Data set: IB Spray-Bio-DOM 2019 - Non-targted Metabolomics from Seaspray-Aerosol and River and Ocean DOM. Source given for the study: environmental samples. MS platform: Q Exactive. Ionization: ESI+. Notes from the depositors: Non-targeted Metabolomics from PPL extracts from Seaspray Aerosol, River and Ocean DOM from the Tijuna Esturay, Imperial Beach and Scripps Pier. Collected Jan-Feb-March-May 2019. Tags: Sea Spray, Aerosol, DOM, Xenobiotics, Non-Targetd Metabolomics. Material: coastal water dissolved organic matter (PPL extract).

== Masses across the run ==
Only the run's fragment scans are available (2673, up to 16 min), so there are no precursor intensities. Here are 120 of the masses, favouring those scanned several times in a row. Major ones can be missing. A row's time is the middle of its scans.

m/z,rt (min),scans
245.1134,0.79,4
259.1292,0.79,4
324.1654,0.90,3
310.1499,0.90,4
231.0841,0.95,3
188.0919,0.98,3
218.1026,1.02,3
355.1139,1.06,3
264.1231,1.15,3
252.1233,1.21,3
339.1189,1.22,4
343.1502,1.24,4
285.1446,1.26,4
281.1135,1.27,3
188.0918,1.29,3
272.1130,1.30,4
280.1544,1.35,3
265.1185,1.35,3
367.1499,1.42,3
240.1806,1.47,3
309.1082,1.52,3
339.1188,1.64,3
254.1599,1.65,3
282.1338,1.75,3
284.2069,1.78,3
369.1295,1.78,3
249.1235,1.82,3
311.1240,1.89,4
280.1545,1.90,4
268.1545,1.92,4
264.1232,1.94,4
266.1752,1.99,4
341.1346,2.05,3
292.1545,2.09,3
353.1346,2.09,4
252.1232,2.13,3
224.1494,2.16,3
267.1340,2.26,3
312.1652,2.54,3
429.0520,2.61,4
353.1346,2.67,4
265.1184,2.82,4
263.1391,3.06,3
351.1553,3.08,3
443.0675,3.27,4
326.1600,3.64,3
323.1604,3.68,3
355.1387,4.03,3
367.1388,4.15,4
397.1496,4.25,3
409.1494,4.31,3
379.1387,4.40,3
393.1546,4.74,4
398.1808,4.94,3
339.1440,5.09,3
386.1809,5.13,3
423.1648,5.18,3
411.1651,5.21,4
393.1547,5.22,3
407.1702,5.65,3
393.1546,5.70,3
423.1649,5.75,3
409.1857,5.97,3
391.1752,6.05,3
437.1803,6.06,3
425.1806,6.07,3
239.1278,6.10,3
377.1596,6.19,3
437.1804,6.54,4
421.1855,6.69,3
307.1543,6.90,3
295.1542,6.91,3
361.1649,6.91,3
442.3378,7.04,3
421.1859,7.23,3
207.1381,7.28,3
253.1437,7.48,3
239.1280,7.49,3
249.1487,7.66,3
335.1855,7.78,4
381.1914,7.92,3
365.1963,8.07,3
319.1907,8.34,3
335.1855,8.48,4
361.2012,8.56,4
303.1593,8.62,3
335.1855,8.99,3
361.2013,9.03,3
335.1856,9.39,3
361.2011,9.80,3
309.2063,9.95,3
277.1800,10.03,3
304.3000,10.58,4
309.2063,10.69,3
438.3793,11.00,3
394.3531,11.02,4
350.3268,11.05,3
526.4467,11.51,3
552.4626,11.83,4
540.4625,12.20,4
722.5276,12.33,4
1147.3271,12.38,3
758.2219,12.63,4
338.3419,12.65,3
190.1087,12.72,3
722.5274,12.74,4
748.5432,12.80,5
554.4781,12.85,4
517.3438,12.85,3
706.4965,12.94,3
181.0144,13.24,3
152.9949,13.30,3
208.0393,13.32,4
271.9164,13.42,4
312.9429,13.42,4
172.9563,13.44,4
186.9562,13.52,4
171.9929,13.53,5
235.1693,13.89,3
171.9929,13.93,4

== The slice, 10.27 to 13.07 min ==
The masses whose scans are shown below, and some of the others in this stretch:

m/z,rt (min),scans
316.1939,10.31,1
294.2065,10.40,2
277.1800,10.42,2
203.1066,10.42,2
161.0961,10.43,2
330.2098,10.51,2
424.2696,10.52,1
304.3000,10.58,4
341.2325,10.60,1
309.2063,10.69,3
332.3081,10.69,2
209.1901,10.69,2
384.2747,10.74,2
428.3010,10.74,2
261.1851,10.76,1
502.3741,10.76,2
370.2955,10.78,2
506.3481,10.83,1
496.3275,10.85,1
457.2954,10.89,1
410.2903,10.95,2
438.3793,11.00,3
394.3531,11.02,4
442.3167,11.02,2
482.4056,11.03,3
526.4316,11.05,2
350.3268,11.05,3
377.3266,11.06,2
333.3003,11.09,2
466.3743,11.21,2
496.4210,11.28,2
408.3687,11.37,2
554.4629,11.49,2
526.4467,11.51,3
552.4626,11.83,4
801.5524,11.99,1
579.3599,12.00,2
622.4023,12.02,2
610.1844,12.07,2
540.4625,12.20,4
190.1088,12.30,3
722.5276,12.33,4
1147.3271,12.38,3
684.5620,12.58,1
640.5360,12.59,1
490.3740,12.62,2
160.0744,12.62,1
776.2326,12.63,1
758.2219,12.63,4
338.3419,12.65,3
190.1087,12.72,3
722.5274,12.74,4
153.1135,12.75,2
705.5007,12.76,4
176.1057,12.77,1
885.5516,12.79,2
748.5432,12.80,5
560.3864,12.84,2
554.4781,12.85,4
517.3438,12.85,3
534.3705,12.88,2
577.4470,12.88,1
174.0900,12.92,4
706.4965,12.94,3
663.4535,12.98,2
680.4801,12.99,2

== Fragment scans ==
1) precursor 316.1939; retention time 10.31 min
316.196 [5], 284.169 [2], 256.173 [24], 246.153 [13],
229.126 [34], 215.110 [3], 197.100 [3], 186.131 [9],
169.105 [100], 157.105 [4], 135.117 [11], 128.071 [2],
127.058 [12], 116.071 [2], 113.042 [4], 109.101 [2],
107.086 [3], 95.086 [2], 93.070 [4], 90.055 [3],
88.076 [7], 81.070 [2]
Likely formula C16H29NO3S ([M+H]+, ion C16H30NO3S+). Estimated probability 0.89. Class: Carboxylic acids and derivatives.
Fragment ions: 316.196 C16H30NO3S+ (precursor) | 256.173 C14H26NOS+ loss of C2H4O2 | 246.153 C12H24NO2S+ loss of C4H6O | 229.126 C12H21O2S+ loss of C4H9NO | 186.131 C10H20NS+ loss of C6H10O3 | 169.105 C10H17S+ loss of C6H13NO3 | 135.117 C10H15+ loss of C6H15NO3S | 127.058 C7H11S+ loss of C9H19NO3 | 88.076 C4H10NO+

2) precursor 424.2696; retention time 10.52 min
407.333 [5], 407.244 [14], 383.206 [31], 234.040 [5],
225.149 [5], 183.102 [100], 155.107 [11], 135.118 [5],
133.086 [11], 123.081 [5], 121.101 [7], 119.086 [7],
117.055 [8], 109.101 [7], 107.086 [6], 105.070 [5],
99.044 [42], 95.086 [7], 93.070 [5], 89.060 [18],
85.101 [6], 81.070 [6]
Likely formula C23H34O6 ([M+NH4]+, ion C23H38NO6+). Estimated probability 0.88.
Fragment ions: 407.244 C23H35O6+ loss of NH3 | 225.149 C13H21O3+ loss of C10H17NO3 | 183.102 C10H15O3+ | 155.107 C9H15O2+ | 135.118 C10H15+ | 123.081 C8H11O+ | 121.101 C9H13+ | 119.086 C9H11+ | 117.055 C5H9O3+ | 109.101 C8H13+ | 107.086 C8H11+ | 105.070 C8H9+ | 99.044 C5H7O2+ | 95.086 C7H11+ | 93.070 C7H9+ | 85.101 C6H13+ | 81.070 C6H9+

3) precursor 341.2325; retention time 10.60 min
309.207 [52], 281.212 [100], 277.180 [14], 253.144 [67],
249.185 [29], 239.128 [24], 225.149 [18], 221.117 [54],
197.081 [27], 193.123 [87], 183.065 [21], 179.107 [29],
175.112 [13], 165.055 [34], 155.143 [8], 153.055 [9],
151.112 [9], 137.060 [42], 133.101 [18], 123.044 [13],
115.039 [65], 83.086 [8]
Likely formula C19H32O5 ([M+H]+, ion C19H33O5+). Estimated probability 0.90.
Fragment ions: 309.207 C18H29O4+ loss of CH4O | 281.212 C17H29O3+ loss of C2H4O2 | 277.180 C17H25O3+ | 253.144 C14H21O4+ loss of C5H12O | 249.185 C16H25O2+ loss of C3H8O3 | 239.128 C13H19O4+ loss of C6H14O | 225.149 C13H21O3+ loss of C6H12O2 | 197.081 C10H13O4+ loss of C9H20O | 193.123 C12H17O2+ loss of C7H16O3 | 183.065 C9H11O4+ loss of C10H22O | 179.107 C11H15O2+ loss of C8H18O3 | 175.112 C12H15O+ | 165.055 C9H9O3+ | 155.143 C10H19O+ loss of C9H14O4 | 153.055 C8H9O3+ loss of C11H24O2 | 151.112 C10H15O+ loss of C9H18O4 | 137.060 C8H9O2+ | 133.101 C10H13+ | 123.044 C7H7O2+ | 115.039 C5H7O3+ | 83.086 C6H11+

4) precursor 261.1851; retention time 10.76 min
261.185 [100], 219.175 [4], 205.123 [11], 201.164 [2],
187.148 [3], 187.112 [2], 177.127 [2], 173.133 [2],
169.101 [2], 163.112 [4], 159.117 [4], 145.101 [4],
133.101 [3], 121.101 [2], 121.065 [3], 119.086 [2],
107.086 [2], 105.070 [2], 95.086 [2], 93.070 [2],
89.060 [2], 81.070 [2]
Composition C17H25O2+; not identified further. Estimated probability 0.99.
Fragment ions: 261.185 C17H25O2+ (precursor) | 219.175 C15H23O+ loss of C2H2O | 205.123 C13H17O2+ loss of C4H8 | 201.164 C15H21+ loss of C2H4O2 | 187.148 C14H19+ loss of C3H6O2 | 187.112 C13H15O+ loss of C4H10O | 177.127 C12H17O+ loss of C5H8O | 173.133 C13H17+ loss of C4H8O2 | 163.112 C11H15O+ loss of C6H10O | 159.117 C12H15+ loss of C5H10O2 | 145.101 C11H13+ loss of C6H12O2 | 133.101 C10H13+ loss of C7H12O2 | 121.101 C9H13+ loss of C8H12O2 | 121.065 C8H9O+ loss of C9H16O | 119.086 C9H11+ loss of C8H14O2 | 107.086 C8H11+ loss of C9H14O2 | 105.070 C8H9+ loss of C9H16O2 | 95.086 C7H11+ loss of C10H14O2 | 93.070 C7H9+ loss of C10H16O2 | 81.070 C6H9+ loss of C11H16O2

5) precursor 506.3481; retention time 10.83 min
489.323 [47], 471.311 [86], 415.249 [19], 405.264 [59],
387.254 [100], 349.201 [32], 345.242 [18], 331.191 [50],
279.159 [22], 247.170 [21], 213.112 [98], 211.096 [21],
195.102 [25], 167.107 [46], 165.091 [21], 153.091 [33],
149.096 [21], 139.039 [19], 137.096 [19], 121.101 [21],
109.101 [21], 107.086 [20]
Likely formula C29H44O6 ([M+NH4]+, ion C29H48NO6+). Estimated probability 0.97.
Fragment ions: 489.323 C29H45O6+ loss of NH3 | 471.311 C29H43O5+ loss of H2O + NH3 | 405.264 C24H37O5+ loss of C5H11NO | 387.254 C24H35O4+ loss of C5H13NO2 | 349.201 C20H29O5+ loss of C9H19NO | 345.242 C22H33O3+ loss of C7H15NO3 | 331.191 C20H27O4+ loss of C9H21NO2 | 279.159 C16H23O4+ | 247.170 C16H23O2+ | 213.112 C11H17O4+ | 211.096 C11H15O4+ | 195.102 C11H15O3+ | 167.107 C10H15O2+ | 165.091 C10H13O2+ | 153.091 C9H13O2+ | 149.096 C10H13O+ | 139.039 C7H7O3+ | 137.096 C9H13O+ | 121.101 C9H13+ | 109.101 C8H13+ | 107.086 C8H11+

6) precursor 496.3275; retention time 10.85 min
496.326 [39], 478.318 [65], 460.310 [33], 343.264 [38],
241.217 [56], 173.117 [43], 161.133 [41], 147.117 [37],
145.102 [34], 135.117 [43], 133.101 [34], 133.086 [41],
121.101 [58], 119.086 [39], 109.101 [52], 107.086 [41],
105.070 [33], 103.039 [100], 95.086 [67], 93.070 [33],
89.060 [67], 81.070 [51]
Composition C27H46NO7+; not identified further. Estimated probability 0.91.
Fragment ions: 496.326 C27H46NO7+ (precursor) | 478.318 C27H44NO6+ loss of H2O | 343.264 C23H35O2+ loss of C4H11NO5 | 241.217 C15H29O2+ | 173.117 C9H17O3+ | 161.133 C12H17+ | 147.117 C11H15+ | 145.102 C11H13+ | 135.117 C10H15+ | 133.101 C10H13+ | 121.101 C9H13+ | 119.086 C9H11+ | 109.101 C8H13+ | 107.086 C8H11+ | 105.070 C8H9+ | 103.039 C4H7O3+ | 95.086 C7H11+ | 93.070 C7H9+ | 81.070 C6H9+

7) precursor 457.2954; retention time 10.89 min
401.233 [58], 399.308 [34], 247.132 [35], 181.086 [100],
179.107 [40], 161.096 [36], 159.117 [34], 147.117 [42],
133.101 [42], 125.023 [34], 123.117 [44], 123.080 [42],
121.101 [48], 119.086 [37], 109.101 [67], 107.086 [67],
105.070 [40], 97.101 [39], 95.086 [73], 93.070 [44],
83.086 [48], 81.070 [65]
Composition C28H41O5+; not identified further. Estimated probability 0.99.
Fragment ions: 401.233 C24H33O5+ loss of C4H8 | 247.132 C15H19O3+ | 181.086 C10H13O3+ | 179.107 C11H15O2+ | 161.096 C11H13O+ | 159.117 C12H15+ | 147.117 C11H15+ | 133.101 C10H13+ | 125.023 C6H5O3+ | 123.117 C9H15+ | 123.080 C8H11O+ | 121.101 C9H13+ | 119.086 C9H11+ | 109.101 C8H13+ | 107.086 C8H11+ | 105.070 C8H9+ | 97.101 C7H13+ | 95.086 C7H11+ | 93.070 C7H9+ | 83.086 C6H11+ | 81.070 C6H9+

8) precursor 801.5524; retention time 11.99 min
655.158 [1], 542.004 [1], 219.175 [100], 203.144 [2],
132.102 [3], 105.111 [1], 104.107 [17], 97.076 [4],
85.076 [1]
Likely Irganox 3114, CC(C)(C)c1cc(Cn2c(=O)n(Cc3cc(C(C)(C)C)c(O)c(C(C)(C)C)c3)c(=O)n(Cc3cc(C(C)(C)C)c(O)c(C(C)(C)C)c3)c2=O)cc(C(C)(C)C)c1O (C48H69N3O6, [M+NH4]+). Estimated probability 0.71.
Fragment ions: 219.175 C15H23O+ | 104.107 C5H14NO+ | 97.076 C5H9N2+
Structure candidates for C48H69N3O6 [M+NH4]+, most likely first: Irganox 3114, CC(C)(C)c1cc(Cn2c(=O)n(Cc3cc(C(C)(C)C)c(O)c(C(C)(C)C)c3)c(=O)n(Cc3cc(C(C)(C)C)c(O)c(C(C)(C)C)c3)c2=O)cc(C(C)(C)C)c1O, p=0.71 | something else, p=0.29

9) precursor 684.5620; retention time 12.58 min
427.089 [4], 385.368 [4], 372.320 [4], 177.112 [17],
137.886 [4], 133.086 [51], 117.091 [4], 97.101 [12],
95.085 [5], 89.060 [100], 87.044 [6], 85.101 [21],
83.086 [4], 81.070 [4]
Likely CCCCCCCCCCCCCCCCCCOCCOCCOCCOCCOCCOCCOCCOCCOCCO or a close isomer (C36H74O10, [M+NH4]+). Estimated probability 0.72. Class: Organooxygen compounds.
Fragment ions: 117.091 C6H13O2+ | 97.101 C7H13+ | 95.085 C7H11+ | 87.044 C4H7O2+ | 85.101 C6H13+ | 81.070 C6H9+

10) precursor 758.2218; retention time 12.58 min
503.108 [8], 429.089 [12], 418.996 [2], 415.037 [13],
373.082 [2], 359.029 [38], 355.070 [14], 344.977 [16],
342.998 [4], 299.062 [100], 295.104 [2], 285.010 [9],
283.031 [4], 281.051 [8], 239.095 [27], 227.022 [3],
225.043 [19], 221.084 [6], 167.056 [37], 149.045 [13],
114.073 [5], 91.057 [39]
Likely siloxane background ion. Estimated probability 0.95.

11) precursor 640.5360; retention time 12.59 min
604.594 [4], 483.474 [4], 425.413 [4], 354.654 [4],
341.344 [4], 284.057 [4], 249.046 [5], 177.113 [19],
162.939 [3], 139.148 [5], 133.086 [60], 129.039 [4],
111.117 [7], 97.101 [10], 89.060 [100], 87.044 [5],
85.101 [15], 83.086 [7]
Tentatively CCCCCCCCCCCCCCCCCCOCCOCCOCCOCCOCCOCCOCCOCCO or a related isomer (C34H70O9, [M+NH4]+). Estimated probability 0.61. Class: Organooxygen compounds.
Fragment ions: 139.148 C10H19+ | 111.117 C8H15+ | 97.101 C7H13+ | 87.044 C4H7O2+ | 85.101 C6H13+ | 83.086 C6H11+

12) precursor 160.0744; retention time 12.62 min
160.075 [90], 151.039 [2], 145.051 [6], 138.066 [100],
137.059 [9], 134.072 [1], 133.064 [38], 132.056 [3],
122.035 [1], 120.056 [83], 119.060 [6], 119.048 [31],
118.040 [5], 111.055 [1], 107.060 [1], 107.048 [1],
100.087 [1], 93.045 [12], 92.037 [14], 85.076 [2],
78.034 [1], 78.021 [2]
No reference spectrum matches. No formula scored well. Precursor loses HCN to 133.064. Fragments with one fitting formula: 145.051 C7H5N4+, 120.056 C6H6N3+, 119.060 C7H7N2+, 118.040 C6H4N3+, 93.045 C5H5N2+.

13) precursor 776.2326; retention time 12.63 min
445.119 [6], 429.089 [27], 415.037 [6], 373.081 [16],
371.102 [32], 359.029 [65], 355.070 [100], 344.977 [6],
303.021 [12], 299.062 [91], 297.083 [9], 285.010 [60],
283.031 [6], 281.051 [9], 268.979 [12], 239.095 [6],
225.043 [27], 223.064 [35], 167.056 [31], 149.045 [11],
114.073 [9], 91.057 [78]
Likely siloxane background ion. Estimated probability 0.95.

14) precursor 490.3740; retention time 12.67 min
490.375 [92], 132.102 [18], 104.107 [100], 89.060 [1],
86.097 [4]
Likely LDGCC 16:0, CCCCCCCCCCCCCCCC(=O)OCC(O)COC(OCC[N+](C)(C)C)C(=O)[O-] or a close isomer (C26H51NO7, [M+H]+). Estimated probability 0.84.
Fragment ions: 490.375 C26H52NO7+ (precursor) | 132.102 C6H14NO2+ | 104.107 C5H14NO+

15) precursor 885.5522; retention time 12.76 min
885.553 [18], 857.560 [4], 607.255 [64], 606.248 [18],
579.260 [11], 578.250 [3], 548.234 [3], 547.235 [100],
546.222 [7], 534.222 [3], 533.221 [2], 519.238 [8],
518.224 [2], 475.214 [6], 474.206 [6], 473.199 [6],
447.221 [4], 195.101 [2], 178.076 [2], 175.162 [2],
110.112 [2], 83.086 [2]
Tentatively Pheophytin-b, C=Cc1c(C)c2cc3nc(c4c5[nH]c(cc6nc(cc1[nH]2)C(C=O)=C6CC)c(C)c5C(=O)C4C(=O)OC)C(CCC(=O)OCC=C(C)CCCC(C)CCCC(C)CCCC(C)C)C3C or a related isomer (C55H72N4O6, [M+H]+). Estimated probability 0.51. Class: Tetrapyrroles and derivatives.
Fragment ions: 885.553 C55H73N4O6+ (precursor) | 607.255 C35H35N4O6+ | 606.248 C35H34N4O6+• | 579.260 C34H35N4O5+ | 547.235 C33H31N4O4+ | 474.206 C32H28NO3+ | 473.199 C30H25N4O2+
Structure candidates for C55H72N4O6 [M+H]+, most likely first: Pheophytin-b, C=Cc1c(C)c2cc3nc(c4c5[nH]c(cc6nc(cc1[nH]2)C(C=O)=C6CC)c(C)c5C(=O)C4C(=O)OC)C(CCC(=O)OCC=C(C)CCCC(C)CCCC(C)CCCC(C)C)C3C, p=0.38 | something else, p=0.62

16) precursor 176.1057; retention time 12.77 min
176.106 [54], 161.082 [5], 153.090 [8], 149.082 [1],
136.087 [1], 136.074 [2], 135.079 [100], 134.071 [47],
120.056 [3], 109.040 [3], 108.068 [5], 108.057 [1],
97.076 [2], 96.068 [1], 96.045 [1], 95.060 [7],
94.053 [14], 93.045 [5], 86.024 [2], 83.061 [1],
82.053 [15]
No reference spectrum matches. No formula scored well. Fragments with one fitting formula: 134.071 C7H8N3+.

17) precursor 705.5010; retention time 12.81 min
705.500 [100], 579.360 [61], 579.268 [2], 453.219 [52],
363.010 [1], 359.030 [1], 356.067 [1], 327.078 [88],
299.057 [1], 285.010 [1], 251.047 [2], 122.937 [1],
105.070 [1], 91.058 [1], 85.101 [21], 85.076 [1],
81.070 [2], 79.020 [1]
Tentative composition C45H70O4P+. Estimated probability 0.67.
Fragment ions: 705.500 C45H70O4P+ (precursor) | 579.360 C36H52O4P+ loss of C9H18 | 453.219 C27H34O4P+ | 327.078 C18H16O4P+ | 85.101 C6H13+
Structure candidates for C45H69O4P [M+H]+, most likely first: tris(2-nonylphenyl) phosphate, CCCCCCCCCc1ccccc1OP(=O)(Oc1ccccc1CCCCCCCCC)Oc1ccccc1CCCCCCCCC, p=0.09 | tris[2-(7-methyloctyl)phenyl] phosphate, CC(C)CCCCCCc1ccccc1OP(=O)(Oc1ccccc1CCCCCCC(C)C)Oc1ccccc1CCCCCCC(C)C, p=0.07 | tris(4-nonylphenyl) phosphate, CCCCCCCCCc1ccc(OP(=O)(Oc2ccc(CCCCCCCCC)cc2)Oc2ccc(CCCCCCCCC)cc2)cc1, p=0.07 | CCCCCCC(C)(C)c1ccc(OP(=O)(Oc2ccc(C(C)(C)CCCCCC)cc2)Oc2ccc(C(C)(C)CCCCCC)cc2)cc1 (in silico), p=0.04 | something else, p=0.73

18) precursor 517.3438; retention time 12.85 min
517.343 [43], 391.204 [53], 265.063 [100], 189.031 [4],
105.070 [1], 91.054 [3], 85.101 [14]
Tentative composition C31H50O4P+. Estimated probability 0.88. Class: Organic phosphoric acids and derivatives.
Fragment ions: 517.343 C31H50O4P+ (precursor) | 391.204 C22H32O4P+ loss of C9H18 | 265.063 C13H14O4P+ | 189.031 C7H10O4P+ | 85.101 C6H13+

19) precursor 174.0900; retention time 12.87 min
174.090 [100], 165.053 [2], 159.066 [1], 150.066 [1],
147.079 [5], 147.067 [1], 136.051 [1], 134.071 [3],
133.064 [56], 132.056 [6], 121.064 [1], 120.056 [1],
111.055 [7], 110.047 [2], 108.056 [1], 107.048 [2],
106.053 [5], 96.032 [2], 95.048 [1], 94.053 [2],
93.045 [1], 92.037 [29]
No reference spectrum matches. No formula scored well. Fragments with one fitting formula: 134.071 C7H8N3+, 132.056 C7H6N3+.

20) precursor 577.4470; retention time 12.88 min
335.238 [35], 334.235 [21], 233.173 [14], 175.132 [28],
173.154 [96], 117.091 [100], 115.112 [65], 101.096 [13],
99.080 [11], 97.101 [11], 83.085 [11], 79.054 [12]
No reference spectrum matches. Formula candidates: C35H61O6+ 0.85. The first would be C35H60O6 as [M+H]+. Assuming C35H61O6+: fragments: 173.154 C10H21O2+, 117.091 C6H13O2+, 115.112 C7H15O+, 101.096 C6H13O+, 99.080 C6H11O+, 97.101 C7H13+, 83.085 C6H11+, 79.054 C6H7+.

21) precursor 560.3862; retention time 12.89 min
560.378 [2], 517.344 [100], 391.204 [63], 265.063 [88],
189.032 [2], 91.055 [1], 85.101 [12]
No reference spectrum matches. Formula candidates: C33H55NO4P+ 0.35. Fragments with one fitting formula: 85.101 C6H13+.

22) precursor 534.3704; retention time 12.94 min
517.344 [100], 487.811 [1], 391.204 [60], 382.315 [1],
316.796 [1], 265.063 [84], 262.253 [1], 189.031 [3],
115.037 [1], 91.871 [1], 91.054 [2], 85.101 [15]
Tentative composition C31H53NO4P+. Estimated probability 0.68. Class: Organic phosphoric acids and derivatives.
Fragment ions: 517.344 C31H50O4P+ loss of NH3 | 391.204 C22H32O4P+ loss of C9H21N | 265.063 C13H14O4P+ | 85.101 C6H13+

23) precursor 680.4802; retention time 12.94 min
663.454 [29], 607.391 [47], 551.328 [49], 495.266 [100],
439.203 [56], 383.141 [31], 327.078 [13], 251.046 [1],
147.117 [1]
Likely Tris(2,4-di-tert-butylphenyl)phosphate, CC(C)(C)c1ccc(OP(=O)(Oc2ccc(C(C)(C)C)cc2C(C)(C)C)Oc2ccc(C(C)(C)C)cc2C(C)(C)C)c(C(C)(C)C)c1 (C42H63O4P, [M+NH4]+). Estimated probability 0.84. Class: Organic phosphoric acids and derivatives.
Fragment ions: 663.454 C42H64O4P+ loss of NH3 | 607.391 C38H56O4P+ loss of C4H11N | 551.328 C34H48O4P+ loss of C8H19N | 495.266 C30H40O4P+ loss of C12H27N | 439.203 C26H32O4P+ | 383.141 C22H24O4P+ | 327.078 C18H16O4P+
Structure candidates for C42H63O4P [M+NH4]+, most likely first: Tris(2,4-di-tert-butylphenyl)phosphate, CC(C)(C)c1ccc(OP(=O)(Oc2ccc(C(C)(C)C)cc2C(C)(C)C)Oc2ccc(C(C)(C)C)cc2C(C)(C)C)c(C(C)(C)C)c1, p=0.84 | something else, p=0.16

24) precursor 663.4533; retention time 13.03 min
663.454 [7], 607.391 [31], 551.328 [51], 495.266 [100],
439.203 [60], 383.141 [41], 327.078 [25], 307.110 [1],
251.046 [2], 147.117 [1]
Elutes with scan 23, and together they fit one molecule, C42H63O4P, as [M+NH4]+ there and [M+H]+ here. C42H63O4P, seen as [M+H]+. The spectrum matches Tris(2,4-di-tert-butylphenyl)phosphate, CC(C)(C)c1ccc(OP(=O)(Oc2ccc(C(C)(C)C)cc2C(C)(C)C)Oc2ccc(C(C)(C)C)cc2C(C)(C)C)c(C(C)(C)C)c1 (MSI level 2). Compound class: Organic phosphoric acids and derivatives.
Fragment ions: 663.454 C42H64O4P+ (precursor) | 607.391 C38H56O4P+ loss of C4H8 | 551.328 C34H48O4P+ loss of C8H16 | 495.266 C30H40O4P+ loss of C12H24 | 439.203 C26H32O4P+ | 383.141 C22H24O4P+

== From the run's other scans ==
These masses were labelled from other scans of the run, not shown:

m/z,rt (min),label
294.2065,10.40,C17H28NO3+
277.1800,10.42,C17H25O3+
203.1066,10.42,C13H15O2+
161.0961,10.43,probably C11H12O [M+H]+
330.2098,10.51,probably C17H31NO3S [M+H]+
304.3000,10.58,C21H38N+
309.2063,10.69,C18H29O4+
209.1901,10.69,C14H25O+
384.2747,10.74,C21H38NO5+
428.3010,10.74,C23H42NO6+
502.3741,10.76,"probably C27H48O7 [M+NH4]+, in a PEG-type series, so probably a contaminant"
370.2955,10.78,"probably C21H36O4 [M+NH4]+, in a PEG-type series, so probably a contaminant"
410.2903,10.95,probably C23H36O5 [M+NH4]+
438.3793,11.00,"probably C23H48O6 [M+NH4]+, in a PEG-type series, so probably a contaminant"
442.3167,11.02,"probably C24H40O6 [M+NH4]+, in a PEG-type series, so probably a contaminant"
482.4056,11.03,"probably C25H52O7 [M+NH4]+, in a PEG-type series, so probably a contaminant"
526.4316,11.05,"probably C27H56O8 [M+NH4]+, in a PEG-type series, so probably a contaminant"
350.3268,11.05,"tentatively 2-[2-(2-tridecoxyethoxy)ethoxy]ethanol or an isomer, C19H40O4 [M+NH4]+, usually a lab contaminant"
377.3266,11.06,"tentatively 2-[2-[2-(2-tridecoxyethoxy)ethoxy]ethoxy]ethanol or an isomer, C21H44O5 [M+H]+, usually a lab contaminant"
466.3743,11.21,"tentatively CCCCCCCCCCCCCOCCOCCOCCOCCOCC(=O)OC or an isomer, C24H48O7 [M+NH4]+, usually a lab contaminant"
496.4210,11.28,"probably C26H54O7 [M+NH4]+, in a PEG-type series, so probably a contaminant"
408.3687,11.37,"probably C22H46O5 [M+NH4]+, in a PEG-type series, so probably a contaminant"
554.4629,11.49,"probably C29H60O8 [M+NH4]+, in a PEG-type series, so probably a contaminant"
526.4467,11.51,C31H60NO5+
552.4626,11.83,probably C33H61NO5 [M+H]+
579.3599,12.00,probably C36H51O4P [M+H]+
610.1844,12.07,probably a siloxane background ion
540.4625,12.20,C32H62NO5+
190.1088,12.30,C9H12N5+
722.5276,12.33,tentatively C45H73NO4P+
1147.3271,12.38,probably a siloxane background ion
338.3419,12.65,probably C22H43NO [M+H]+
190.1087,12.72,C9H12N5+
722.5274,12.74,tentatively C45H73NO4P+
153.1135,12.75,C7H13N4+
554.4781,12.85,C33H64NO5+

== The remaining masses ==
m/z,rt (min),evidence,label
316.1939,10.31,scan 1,probably C16H29NO3S [M+H]+
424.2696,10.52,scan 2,probably C23H34O6 [M+NH4]+
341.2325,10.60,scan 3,probably C19H32O5 [M+H]+
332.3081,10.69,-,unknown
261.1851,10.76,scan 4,C17H25O2+
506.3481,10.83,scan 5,probably C29H44O6 [M+NH4]+
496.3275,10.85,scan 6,C27H46NO7+
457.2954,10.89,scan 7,C28H41O5+
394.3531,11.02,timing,"probably [M+NH4]+ of the molecule that gives 377.3266 (C21H44O5), usually a lab contaminant"
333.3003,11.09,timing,"probably [M+H]+ of the molecule that gives 350.3268 (tentatively 2-[2-(2-tridecoxyethoxy)ethoxy]ethanol or an isomer), usually a lab contaminant"
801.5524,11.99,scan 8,"likely Irganox 3114, C48H69N3O6 [M+NH4]+, usually a lab contaminant"
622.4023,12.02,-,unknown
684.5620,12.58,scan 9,"likely CCCCCCCCCCCCCCCCCCOCCOCCOCCOCCOCCOCCOCCOCCOCCO or an isomer, C36H74O10 [M+NH4]+, usually a lab contaminant"
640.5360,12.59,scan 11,"tentatively CCCCCCCCCCCCCCCCCCOCCOCCOCCOCCOCCOCCOCCOCCO or an isomer, C34H70O9 [M+NH4]+, usually a lab contaminant"
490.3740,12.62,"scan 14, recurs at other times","likely LDGCC 16:0 or an isomer, C26H51NO7 [M+H]+ (perhaps background, or a peak's tail)"
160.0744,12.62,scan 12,unknown
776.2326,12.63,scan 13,probably a siloxane background ion
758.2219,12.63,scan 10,probably a siloxane background ion
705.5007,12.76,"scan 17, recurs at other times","tentatively C45H70O4P+ (perhaps background, or a peak's tail)"
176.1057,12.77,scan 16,unknown
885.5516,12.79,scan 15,"tentatively Pheophytin-b or an isomer, C55H72N4O6 [M+H]+"
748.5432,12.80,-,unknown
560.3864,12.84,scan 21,unknown
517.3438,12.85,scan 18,tentatively C31H50O4P+
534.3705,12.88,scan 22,tentatively C31H53NO4P+
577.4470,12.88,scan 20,unknown
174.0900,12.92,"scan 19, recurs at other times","unknown (perhaps background, or a peak's tail)"
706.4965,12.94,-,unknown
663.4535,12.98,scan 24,"putatively Tris(2,4-di-tert-butylphenyl)phosphate, C42H63O4P [M+H]+, usually a lab contaminant"
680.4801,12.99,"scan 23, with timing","probably [M+NH4]+ of the molecule that gives 663.4535 (putatively Tris(2,4-di-tert-butylphenyl)phosphate), usually a lab contaminant"

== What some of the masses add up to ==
- At 11.05 min, 2 masses probably come from one molecule, tentatively 2-[2-(2-tridecoxyethoxy)ethoxy]ethanol or an isomer (C19H40O4), usually a lab contaminant: 350.3268 [M+NH4]+ and 333.3003 [M+H]+.
- At 11.06 min, 2 masses probably come from one molecule, tentatively 2-[2-[2-(2-tridecoxyethoxy)ethoxy]ethoxy]ethanol or an isomer (C21H44O5), usually a lab contaminant: 377.3266 [M+H]+ and 394.3531 [M+NH4]+.
- At 12.98 min, 2 masses probably come from one molecule, putatively Tris(2,4-di-tert-butylphenyl)phosphate (C42H63O4P), usually a lab contaminant: 663.4535 [M+H]+ and 680.4801 [M+NH4]+.